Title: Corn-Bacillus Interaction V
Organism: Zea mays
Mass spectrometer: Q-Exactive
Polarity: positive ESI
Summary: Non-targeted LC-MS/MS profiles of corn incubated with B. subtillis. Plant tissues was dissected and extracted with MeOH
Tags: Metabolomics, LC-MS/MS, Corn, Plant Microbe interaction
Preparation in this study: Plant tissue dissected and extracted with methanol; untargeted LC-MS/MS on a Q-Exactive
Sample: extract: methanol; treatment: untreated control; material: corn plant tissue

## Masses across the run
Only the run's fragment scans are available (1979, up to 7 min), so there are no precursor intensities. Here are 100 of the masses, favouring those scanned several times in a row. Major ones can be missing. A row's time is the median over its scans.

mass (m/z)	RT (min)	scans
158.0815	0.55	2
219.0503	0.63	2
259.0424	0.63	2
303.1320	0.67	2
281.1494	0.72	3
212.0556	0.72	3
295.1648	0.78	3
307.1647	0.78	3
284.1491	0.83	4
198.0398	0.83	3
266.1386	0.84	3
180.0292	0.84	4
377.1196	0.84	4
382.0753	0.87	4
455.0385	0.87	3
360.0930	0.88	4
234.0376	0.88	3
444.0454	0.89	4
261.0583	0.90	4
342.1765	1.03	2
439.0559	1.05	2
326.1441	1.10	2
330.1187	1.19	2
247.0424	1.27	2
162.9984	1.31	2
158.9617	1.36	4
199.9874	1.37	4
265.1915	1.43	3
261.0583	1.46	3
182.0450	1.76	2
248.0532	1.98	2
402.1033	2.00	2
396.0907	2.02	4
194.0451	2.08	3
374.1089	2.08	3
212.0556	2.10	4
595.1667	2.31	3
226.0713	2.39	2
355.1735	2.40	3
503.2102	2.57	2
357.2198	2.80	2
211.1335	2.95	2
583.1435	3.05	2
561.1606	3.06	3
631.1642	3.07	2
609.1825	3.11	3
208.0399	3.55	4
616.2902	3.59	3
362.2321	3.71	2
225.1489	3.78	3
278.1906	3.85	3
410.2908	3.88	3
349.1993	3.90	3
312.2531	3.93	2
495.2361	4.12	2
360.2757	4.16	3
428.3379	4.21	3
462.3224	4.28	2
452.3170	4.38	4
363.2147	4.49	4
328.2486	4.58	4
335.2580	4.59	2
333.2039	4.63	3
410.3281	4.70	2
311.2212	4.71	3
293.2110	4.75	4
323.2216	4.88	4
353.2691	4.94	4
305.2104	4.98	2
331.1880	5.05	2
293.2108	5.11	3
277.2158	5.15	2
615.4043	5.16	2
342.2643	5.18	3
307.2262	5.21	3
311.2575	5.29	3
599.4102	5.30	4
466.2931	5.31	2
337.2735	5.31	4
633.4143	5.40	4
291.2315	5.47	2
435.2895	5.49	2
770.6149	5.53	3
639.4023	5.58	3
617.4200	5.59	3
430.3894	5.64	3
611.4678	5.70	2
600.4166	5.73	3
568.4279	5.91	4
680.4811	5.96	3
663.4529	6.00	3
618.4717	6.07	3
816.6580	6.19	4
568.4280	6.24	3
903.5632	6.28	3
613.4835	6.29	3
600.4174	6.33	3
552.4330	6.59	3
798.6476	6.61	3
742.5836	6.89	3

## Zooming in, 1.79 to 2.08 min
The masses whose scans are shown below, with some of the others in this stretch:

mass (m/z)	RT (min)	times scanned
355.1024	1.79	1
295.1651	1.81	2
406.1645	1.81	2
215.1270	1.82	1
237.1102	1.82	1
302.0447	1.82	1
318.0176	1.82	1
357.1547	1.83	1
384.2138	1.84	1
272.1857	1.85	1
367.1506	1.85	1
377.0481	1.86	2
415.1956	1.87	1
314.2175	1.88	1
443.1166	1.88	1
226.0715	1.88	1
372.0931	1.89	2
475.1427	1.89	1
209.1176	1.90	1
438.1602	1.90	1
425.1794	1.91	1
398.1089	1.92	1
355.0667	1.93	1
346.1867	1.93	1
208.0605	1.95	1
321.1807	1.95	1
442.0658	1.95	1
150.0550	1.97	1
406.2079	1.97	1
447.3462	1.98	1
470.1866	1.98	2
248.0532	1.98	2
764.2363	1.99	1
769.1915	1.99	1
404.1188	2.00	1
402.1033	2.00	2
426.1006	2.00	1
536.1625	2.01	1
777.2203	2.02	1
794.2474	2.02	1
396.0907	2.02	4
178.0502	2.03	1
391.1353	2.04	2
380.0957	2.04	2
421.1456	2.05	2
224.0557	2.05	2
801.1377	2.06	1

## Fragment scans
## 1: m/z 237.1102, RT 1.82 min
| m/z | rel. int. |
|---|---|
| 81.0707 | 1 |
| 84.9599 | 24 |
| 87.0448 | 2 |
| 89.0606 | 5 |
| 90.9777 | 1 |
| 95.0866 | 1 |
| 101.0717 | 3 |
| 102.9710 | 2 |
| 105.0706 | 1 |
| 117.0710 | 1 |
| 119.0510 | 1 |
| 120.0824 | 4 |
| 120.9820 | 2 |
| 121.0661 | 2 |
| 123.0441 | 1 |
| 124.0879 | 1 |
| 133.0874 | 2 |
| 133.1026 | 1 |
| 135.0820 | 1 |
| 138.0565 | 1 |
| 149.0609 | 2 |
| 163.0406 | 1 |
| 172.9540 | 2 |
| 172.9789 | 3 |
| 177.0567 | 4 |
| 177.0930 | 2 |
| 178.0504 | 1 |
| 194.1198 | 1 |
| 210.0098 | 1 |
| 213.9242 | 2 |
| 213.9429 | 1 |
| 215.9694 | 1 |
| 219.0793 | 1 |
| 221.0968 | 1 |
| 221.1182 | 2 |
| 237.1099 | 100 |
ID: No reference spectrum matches. No confident formula. Small ions: 101.0717 C4H9N2O+, 89.0606 C4H9O2+, 87.0448 C4H7O2+.

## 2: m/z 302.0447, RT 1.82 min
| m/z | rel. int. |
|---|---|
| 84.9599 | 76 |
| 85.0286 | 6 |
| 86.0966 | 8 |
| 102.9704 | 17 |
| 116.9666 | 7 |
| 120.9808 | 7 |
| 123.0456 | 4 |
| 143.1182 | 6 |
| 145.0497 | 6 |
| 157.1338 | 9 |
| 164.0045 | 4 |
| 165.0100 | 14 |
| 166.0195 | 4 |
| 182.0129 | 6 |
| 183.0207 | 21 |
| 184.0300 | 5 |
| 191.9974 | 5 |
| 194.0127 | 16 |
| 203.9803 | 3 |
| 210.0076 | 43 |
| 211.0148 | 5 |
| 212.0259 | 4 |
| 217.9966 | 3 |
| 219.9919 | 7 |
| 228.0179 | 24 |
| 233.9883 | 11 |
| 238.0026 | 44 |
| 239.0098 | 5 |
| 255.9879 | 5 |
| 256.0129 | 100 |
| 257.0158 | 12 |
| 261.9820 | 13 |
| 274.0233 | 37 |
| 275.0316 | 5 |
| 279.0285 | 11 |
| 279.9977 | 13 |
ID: Reads as calcium adduct ion (CaC12H15O5Na+).

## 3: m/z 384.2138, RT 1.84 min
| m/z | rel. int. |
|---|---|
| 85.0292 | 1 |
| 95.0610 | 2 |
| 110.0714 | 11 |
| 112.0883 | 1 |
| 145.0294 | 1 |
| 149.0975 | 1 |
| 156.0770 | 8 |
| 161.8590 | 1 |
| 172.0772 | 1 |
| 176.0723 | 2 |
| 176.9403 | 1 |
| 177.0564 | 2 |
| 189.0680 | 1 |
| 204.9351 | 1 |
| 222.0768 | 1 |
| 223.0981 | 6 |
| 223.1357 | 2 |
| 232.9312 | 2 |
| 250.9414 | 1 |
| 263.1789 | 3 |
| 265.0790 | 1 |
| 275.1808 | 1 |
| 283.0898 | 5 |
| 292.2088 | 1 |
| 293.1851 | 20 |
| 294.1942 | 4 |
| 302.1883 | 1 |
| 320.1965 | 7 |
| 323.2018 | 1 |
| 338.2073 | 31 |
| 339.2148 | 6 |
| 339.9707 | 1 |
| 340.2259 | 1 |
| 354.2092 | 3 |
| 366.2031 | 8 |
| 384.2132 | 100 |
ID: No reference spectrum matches. Candidate ion formulas, none certain: C18H30N3O6+, score 0.79. The first would be C18H29N3O6 as [M+H]+. Losses from the precursor: H2O to 366.2031, CH2O2 to 338.2073, CH2O2 + H2O to 320.1965. Small ions: 95.0610 C5H7N2+.

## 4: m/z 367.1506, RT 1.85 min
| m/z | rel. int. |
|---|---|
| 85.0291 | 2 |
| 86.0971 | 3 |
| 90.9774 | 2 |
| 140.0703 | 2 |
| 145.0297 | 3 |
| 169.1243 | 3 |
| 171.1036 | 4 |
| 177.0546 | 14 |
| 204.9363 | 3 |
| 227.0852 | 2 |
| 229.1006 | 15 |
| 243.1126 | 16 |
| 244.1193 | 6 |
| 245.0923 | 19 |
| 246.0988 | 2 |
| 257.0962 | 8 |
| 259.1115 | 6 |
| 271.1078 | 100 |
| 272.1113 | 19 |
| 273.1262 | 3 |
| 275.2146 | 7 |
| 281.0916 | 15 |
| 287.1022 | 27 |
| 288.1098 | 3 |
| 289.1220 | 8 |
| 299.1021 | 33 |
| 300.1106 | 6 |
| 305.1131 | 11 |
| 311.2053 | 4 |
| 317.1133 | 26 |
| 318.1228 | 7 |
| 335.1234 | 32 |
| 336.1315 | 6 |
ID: Likely formula C17H22N2O7 ([M+H]+, ion C17H23N2O7+).

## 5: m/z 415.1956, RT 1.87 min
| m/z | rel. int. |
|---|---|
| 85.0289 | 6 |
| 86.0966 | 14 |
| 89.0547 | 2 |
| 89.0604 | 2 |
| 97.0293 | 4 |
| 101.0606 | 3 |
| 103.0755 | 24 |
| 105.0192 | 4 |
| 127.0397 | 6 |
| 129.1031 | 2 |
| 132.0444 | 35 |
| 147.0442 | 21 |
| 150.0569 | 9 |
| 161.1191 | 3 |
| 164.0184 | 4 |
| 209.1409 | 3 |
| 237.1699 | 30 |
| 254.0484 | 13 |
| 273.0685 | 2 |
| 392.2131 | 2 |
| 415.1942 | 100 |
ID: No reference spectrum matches. No confident formula. Small ions: 127.0397 C6H7O3+, 105.0192 C3H5O4+, 97.0293 C5H5O2+, 86.0966 C5H12N+, 85.0289 C4H5O2+.

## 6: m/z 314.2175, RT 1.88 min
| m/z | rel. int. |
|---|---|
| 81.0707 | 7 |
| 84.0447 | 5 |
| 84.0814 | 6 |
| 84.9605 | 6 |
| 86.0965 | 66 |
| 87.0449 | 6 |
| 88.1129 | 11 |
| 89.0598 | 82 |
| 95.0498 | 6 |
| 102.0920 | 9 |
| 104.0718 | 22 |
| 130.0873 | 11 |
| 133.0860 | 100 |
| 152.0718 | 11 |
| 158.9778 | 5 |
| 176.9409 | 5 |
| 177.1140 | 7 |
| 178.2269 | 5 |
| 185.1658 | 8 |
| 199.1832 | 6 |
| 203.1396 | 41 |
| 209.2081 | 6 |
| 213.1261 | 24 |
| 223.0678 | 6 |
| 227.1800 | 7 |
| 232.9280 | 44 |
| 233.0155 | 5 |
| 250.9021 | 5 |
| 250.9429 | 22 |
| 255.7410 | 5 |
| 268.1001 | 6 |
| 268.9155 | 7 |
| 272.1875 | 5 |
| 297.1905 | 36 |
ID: Composition C13H32NO7+; not identified further.

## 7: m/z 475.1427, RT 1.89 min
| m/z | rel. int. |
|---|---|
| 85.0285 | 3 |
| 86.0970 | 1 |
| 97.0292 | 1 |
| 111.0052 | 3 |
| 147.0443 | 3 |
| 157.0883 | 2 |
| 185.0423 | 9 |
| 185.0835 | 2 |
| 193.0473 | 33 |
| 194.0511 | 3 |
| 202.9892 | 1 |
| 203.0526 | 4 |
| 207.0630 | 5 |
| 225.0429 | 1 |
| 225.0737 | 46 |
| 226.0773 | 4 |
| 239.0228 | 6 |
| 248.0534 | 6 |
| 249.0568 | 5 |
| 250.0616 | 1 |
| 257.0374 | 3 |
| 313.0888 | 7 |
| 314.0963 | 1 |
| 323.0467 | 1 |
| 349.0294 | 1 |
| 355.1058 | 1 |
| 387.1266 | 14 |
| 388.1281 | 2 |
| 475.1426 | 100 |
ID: Likely formula C18H28O13 ([M+Na]+, ion C18H28NaO13+).

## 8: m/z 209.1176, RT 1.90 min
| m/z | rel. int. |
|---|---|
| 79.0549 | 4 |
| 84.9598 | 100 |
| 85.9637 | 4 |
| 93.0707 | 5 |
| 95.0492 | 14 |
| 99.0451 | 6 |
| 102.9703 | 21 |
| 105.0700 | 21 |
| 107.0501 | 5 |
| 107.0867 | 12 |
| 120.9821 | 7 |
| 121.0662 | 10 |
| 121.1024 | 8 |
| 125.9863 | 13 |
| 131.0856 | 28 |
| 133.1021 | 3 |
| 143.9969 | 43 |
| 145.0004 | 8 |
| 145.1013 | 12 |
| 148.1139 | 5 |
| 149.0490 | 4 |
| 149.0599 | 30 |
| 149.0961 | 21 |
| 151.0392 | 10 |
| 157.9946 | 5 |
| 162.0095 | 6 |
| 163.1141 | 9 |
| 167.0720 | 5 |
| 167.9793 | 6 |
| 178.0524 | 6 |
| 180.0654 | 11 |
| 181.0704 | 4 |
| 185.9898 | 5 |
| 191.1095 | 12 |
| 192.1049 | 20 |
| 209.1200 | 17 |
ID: Composition C12H17O3+; not identified further. Some main peaks are unassigned, so the spectrum may be mixed.

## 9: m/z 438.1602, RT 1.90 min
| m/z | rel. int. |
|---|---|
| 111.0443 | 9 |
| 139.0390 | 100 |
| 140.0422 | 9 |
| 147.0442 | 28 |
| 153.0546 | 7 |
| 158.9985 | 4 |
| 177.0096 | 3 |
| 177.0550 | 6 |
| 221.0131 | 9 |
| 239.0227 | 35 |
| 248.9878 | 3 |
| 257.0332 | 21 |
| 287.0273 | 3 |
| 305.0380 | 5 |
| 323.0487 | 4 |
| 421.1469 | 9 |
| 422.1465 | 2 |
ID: Composition C17H28NO12+; not identified further.

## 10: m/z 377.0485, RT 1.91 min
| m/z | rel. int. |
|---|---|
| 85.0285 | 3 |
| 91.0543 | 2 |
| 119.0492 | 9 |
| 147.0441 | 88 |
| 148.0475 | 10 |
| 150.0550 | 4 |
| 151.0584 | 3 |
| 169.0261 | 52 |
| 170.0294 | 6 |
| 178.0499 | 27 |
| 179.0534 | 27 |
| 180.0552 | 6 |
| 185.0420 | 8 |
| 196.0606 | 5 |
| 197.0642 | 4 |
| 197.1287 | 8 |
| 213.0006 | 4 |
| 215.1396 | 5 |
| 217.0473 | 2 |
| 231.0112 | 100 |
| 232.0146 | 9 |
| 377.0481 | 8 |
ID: Likely formula C15H14O10 ([M+Na]+, ion C15H14NaO10+).
Ranked candidates for C15H14O10 [M+Na]+:
- O=C(O)CC(O)(C(=O)O)C(OC(=O)C=Cc1ccc(O)cc1)C(=O)O, p=0.44
- none of these, p=0.56

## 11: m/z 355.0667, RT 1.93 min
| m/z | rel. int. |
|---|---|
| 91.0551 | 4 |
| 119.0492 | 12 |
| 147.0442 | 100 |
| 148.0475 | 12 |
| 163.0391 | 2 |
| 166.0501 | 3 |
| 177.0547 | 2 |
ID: Elutes with scan 10, and the two masses fit one molecule, C15H14O10, as [M+Na]+ there and [M+H]+ here. So this ion is probably C15H15O10+.
Ranked candidates for C15H14O10 [M+H]+:
- O=C(O)CC(O)(C(=O)O)C(OC(=O)C=Cc1ccc(O)cc1)C(=O)O, p=0.48
- none of these, p=0.52

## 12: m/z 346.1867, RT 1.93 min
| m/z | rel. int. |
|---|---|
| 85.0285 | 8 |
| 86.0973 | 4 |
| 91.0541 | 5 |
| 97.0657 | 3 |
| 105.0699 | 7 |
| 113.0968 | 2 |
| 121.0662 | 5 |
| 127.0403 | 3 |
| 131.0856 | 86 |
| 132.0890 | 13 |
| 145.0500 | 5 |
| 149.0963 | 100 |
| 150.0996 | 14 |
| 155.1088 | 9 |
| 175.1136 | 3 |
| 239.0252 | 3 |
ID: Likely formula C16H24O7 ([M+NH4]+, ion C16H28NO7+).

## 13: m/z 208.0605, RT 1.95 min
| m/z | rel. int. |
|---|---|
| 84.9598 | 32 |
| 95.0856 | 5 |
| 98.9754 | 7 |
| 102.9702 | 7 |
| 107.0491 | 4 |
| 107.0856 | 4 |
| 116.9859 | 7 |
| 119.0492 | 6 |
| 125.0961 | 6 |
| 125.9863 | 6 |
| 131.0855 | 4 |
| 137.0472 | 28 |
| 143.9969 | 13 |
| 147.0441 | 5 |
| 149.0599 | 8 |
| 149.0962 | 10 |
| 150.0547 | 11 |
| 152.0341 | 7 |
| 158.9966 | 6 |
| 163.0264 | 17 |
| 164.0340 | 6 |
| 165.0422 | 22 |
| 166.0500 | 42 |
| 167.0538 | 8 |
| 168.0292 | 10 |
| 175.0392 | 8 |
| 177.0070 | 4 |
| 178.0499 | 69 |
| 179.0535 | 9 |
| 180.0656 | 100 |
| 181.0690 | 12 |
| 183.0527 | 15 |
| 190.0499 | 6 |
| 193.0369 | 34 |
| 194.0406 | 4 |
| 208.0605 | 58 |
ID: Composition C10H10NO4+; not identified further.

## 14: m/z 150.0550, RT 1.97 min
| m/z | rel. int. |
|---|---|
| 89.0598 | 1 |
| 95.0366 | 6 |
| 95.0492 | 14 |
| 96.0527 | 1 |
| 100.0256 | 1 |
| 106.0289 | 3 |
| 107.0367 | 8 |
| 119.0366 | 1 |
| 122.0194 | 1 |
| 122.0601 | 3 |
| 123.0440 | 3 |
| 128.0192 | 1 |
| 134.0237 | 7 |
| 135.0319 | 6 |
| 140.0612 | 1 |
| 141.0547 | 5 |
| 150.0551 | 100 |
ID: Composition C8H8NO2+; not identified further.

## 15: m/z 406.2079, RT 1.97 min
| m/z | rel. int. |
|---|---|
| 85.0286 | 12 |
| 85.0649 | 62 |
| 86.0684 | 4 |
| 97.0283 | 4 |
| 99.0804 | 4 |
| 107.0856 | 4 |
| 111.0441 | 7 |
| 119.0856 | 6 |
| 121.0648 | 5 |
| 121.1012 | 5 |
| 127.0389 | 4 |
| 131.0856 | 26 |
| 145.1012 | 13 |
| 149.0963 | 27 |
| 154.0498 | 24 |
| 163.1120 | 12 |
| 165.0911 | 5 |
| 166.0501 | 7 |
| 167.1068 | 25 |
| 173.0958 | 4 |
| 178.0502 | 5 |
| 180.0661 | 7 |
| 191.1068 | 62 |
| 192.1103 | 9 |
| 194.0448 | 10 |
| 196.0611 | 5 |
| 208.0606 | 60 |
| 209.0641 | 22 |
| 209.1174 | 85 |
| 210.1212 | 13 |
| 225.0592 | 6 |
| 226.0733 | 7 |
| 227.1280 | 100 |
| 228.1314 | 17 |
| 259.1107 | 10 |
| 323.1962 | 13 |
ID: Composition C18H32NO9+; not identified further. Class: Fatty Acyls.

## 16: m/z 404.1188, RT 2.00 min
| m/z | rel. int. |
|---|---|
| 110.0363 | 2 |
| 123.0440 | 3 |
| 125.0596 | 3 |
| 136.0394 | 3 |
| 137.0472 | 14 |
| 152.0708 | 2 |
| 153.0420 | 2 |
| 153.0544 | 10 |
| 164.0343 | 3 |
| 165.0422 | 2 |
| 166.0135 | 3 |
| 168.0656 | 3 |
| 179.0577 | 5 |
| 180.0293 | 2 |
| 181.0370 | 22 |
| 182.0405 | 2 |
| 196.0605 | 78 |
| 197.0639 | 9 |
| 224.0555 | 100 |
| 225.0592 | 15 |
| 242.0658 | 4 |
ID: [M+H]+ of C16H21NO11; a weak lead is COc1ccc2c(c1OC)OC(OC1OC(CO)C(O)C(O)C1O)C(=O)N2O or something close to it. Class: Organooxygen compounds.

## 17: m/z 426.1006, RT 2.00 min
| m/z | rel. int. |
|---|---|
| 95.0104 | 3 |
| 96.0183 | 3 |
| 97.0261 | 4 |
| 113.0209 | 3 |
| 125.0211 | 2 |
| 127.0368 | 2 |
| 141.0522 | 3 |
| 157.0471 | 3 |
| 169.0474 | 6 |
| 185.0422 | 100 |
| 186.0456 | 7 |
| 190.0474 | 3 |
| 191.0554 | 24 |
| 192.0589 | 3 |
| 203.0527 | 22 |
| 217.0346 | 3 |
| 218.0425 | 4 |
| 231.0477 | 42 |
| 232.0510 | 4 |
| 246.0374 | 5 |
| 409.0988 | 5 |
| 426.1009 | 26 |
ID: Comes out with scan 16, and the two masses fit one molecule, C16H21NO11, as [M+H]+ there and [M+Na]+ here. That would make the ion C16H21NNaO11+.
Ranked candidates for C16H21NO11 [M+Na]+:
- COc1ccc2c(c1OC)OC(OC1OC(CO)C(O)C(O)C1O)C(=O)N2O, p=0.46
- COc1ccc2c(c1)OC(O)(C1(O)C(O)OC(CO)C(O)C1O)C(=O)N2OC, p=0.05
- COc1cc2c(cc1OC)N(O)C(=O)C(OC1OC(CO)C(O)C(O)C1O)O2 (in silico), p=0.04
- COc1c(CO)ccc2c1OC(OC1OC(CO)C(O)C(O)C1O)C(=O)N2O, p=0.04
- none of these, p=0.41

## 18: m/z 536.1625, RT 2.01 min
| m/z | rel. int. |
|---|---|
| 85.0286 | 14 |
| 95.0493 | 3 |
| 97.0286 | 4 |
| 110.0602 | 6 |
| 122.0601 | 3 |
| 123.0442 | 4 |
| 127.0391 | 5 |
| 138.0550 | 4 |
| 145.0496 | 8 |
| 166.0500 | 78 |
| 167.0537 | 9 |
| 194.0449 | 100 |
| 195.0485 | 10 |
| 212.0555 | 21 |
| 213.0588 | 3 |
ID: Composition C21H30NO15+; not identified further. Class: Benzoxazines.

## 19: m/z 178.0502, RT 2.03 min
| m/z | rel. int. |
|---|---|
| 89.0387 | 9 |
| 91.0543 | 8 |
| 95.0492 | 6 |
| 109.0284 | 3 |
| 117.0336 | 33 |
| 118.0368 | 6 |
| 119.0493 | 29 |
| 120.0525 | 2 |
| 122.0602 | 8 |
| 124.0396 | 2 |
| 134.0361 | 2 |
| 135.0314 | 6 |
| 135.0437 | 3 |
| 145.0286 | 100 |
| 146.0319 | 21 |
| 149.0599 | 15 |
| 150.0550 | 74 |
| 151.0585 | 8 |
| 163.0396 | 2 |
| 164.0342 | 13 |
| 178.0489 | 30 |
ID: Tentative composition C9H8NO3+. A better scan would help confirm this.

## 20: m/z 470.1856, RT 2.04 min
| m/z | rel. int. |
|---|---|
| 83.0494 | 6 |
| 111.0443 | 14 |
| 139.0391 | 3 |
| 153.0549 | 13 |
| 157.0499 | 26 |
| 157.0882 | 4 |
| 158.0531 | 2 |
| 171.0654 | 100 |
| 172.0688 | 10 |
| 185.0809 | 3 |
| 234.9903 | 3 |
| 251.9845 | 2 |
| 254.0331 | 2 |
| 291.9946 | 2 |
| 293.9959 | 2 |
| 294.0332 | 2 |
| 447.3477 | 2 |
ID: Likely formula C18H28O13 ([M+NH4]+, ion C18H32NO13+).

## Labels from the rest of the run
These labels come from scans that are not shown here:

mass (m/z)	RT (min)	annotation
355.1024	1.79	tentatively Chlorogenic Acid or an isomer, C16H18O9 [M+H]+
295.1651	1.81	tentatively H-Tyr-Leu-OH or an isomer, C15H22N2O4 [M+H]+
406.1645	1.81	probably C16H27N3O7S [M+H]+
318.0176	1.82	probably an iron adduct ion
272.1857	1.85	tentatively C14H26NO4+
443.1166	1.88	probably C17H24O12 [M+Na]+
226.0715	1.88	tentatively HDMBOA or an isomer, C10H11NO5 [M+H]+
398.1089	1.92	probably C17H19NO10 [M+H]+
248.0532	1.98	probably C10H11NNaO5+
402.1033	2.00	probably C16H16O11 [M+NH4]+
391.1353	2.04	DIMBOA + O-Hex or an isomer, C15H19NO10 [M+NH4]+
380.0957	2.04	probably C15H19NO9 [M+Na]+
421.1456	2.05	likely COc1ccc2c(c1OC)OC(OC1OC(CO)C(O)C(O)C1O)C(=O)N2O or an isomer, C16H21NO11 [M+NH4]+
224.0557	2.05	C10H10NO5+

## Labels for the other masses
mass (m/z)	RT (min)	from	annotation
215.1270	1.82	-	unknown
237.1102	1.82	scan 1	unknown
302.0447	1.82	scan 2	probably a calcium adduct ion
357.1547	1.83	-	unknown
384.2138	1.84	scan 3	unknown
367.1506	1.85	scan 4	probably C17H22N2O7 [M+H]+
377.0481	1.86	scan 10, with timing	probably [M+Na]+ of the molecule that gives 355.0667 (C15H14O10)
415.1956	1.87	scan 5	unknown
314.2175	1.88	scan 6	C13H32NO7+
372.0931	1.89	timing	probably [M+NH4]+ of the molecule that gives 355.0667 (C15H14O10)
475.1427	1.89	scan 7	probably C18H28O13 [M+Na]+
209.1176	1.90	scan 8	probably C12H17O3+ (the spectrum may be mixed)
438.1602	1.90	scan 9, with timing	probably [M+NH4]+ of the molecule that gives 443.1166 (C17H24O12)
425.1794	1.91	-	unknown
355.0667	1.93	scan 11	probably C15H14O10 [M+H]+
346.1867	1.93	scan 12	probably C16H24O7 [M+NH4]+
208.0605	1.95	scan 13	C10H10NO4+
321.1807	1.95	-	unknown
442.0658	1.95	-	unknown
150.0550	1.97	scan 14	C8H8NO2+
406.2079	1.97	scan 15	C18H32NO9+
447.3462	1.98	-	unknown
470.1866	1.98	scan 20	probably C18H28O13 [M+NH4]+
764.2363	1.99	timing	probably [2M+NH4]+ of the molecule that gives 391.1353 (DIMBOA + O-Hex or an isomer)
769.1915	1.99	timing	probably [2M+Na]+ of the molecule that gives 391.1353 (DIMBOA + O-Hex or an isomer)
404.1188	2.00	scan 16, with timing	probably [M+H]+ of the molecule that gives 421.1456 (C16H21NO11)
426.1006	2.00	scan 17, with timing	probably [M+Na]+ of the molecule that gives 421.1456 (C16H21NO11)
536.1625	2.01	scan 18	C21H30NO15+
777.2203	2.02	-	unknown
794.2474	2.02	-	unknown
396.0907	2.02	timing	probably [M+Na]+ of the molecule that gives 391.1353 (DIMBOA + O-Hex or an isomer)
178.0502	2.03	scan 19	tentatively C9H8NO3+
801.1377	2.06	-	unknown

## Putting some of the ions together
- At 1.88 min, 2 masses probably come from one molecule, C17H24O12: 443.1166 [M+Na]+ and 438.1602 [M+NH4]+.
- At 1.93 min, 3 masses probably come from one molecule, C15H14O10: 355.0667 [M+H]+, 377.0481 [M+Na]+ and 372.0931 [M+NH4]+.
- At 2.04 min, 4 masses probably come from one molecule, DIMBOA + O-Hex or an isomer (C15H19NO10): 391.1353 [M+NH4]+, 396.0907 [M+Na]+, 769.1915 [2M+Na]+ and 764.2363 [2M+NH4]+.
- At 2.05 min, 3 masses probably come from one molecule, likely COc1ccc2c(c1OC)OC(OC1OC(CO)C(O)C(O)C1O)C(=O)N2O or an isomer (C16H21NO11): 421.1456 [M+NH4]+, 404.1188 [M+H]+ and 426.1006 [M+Na]+.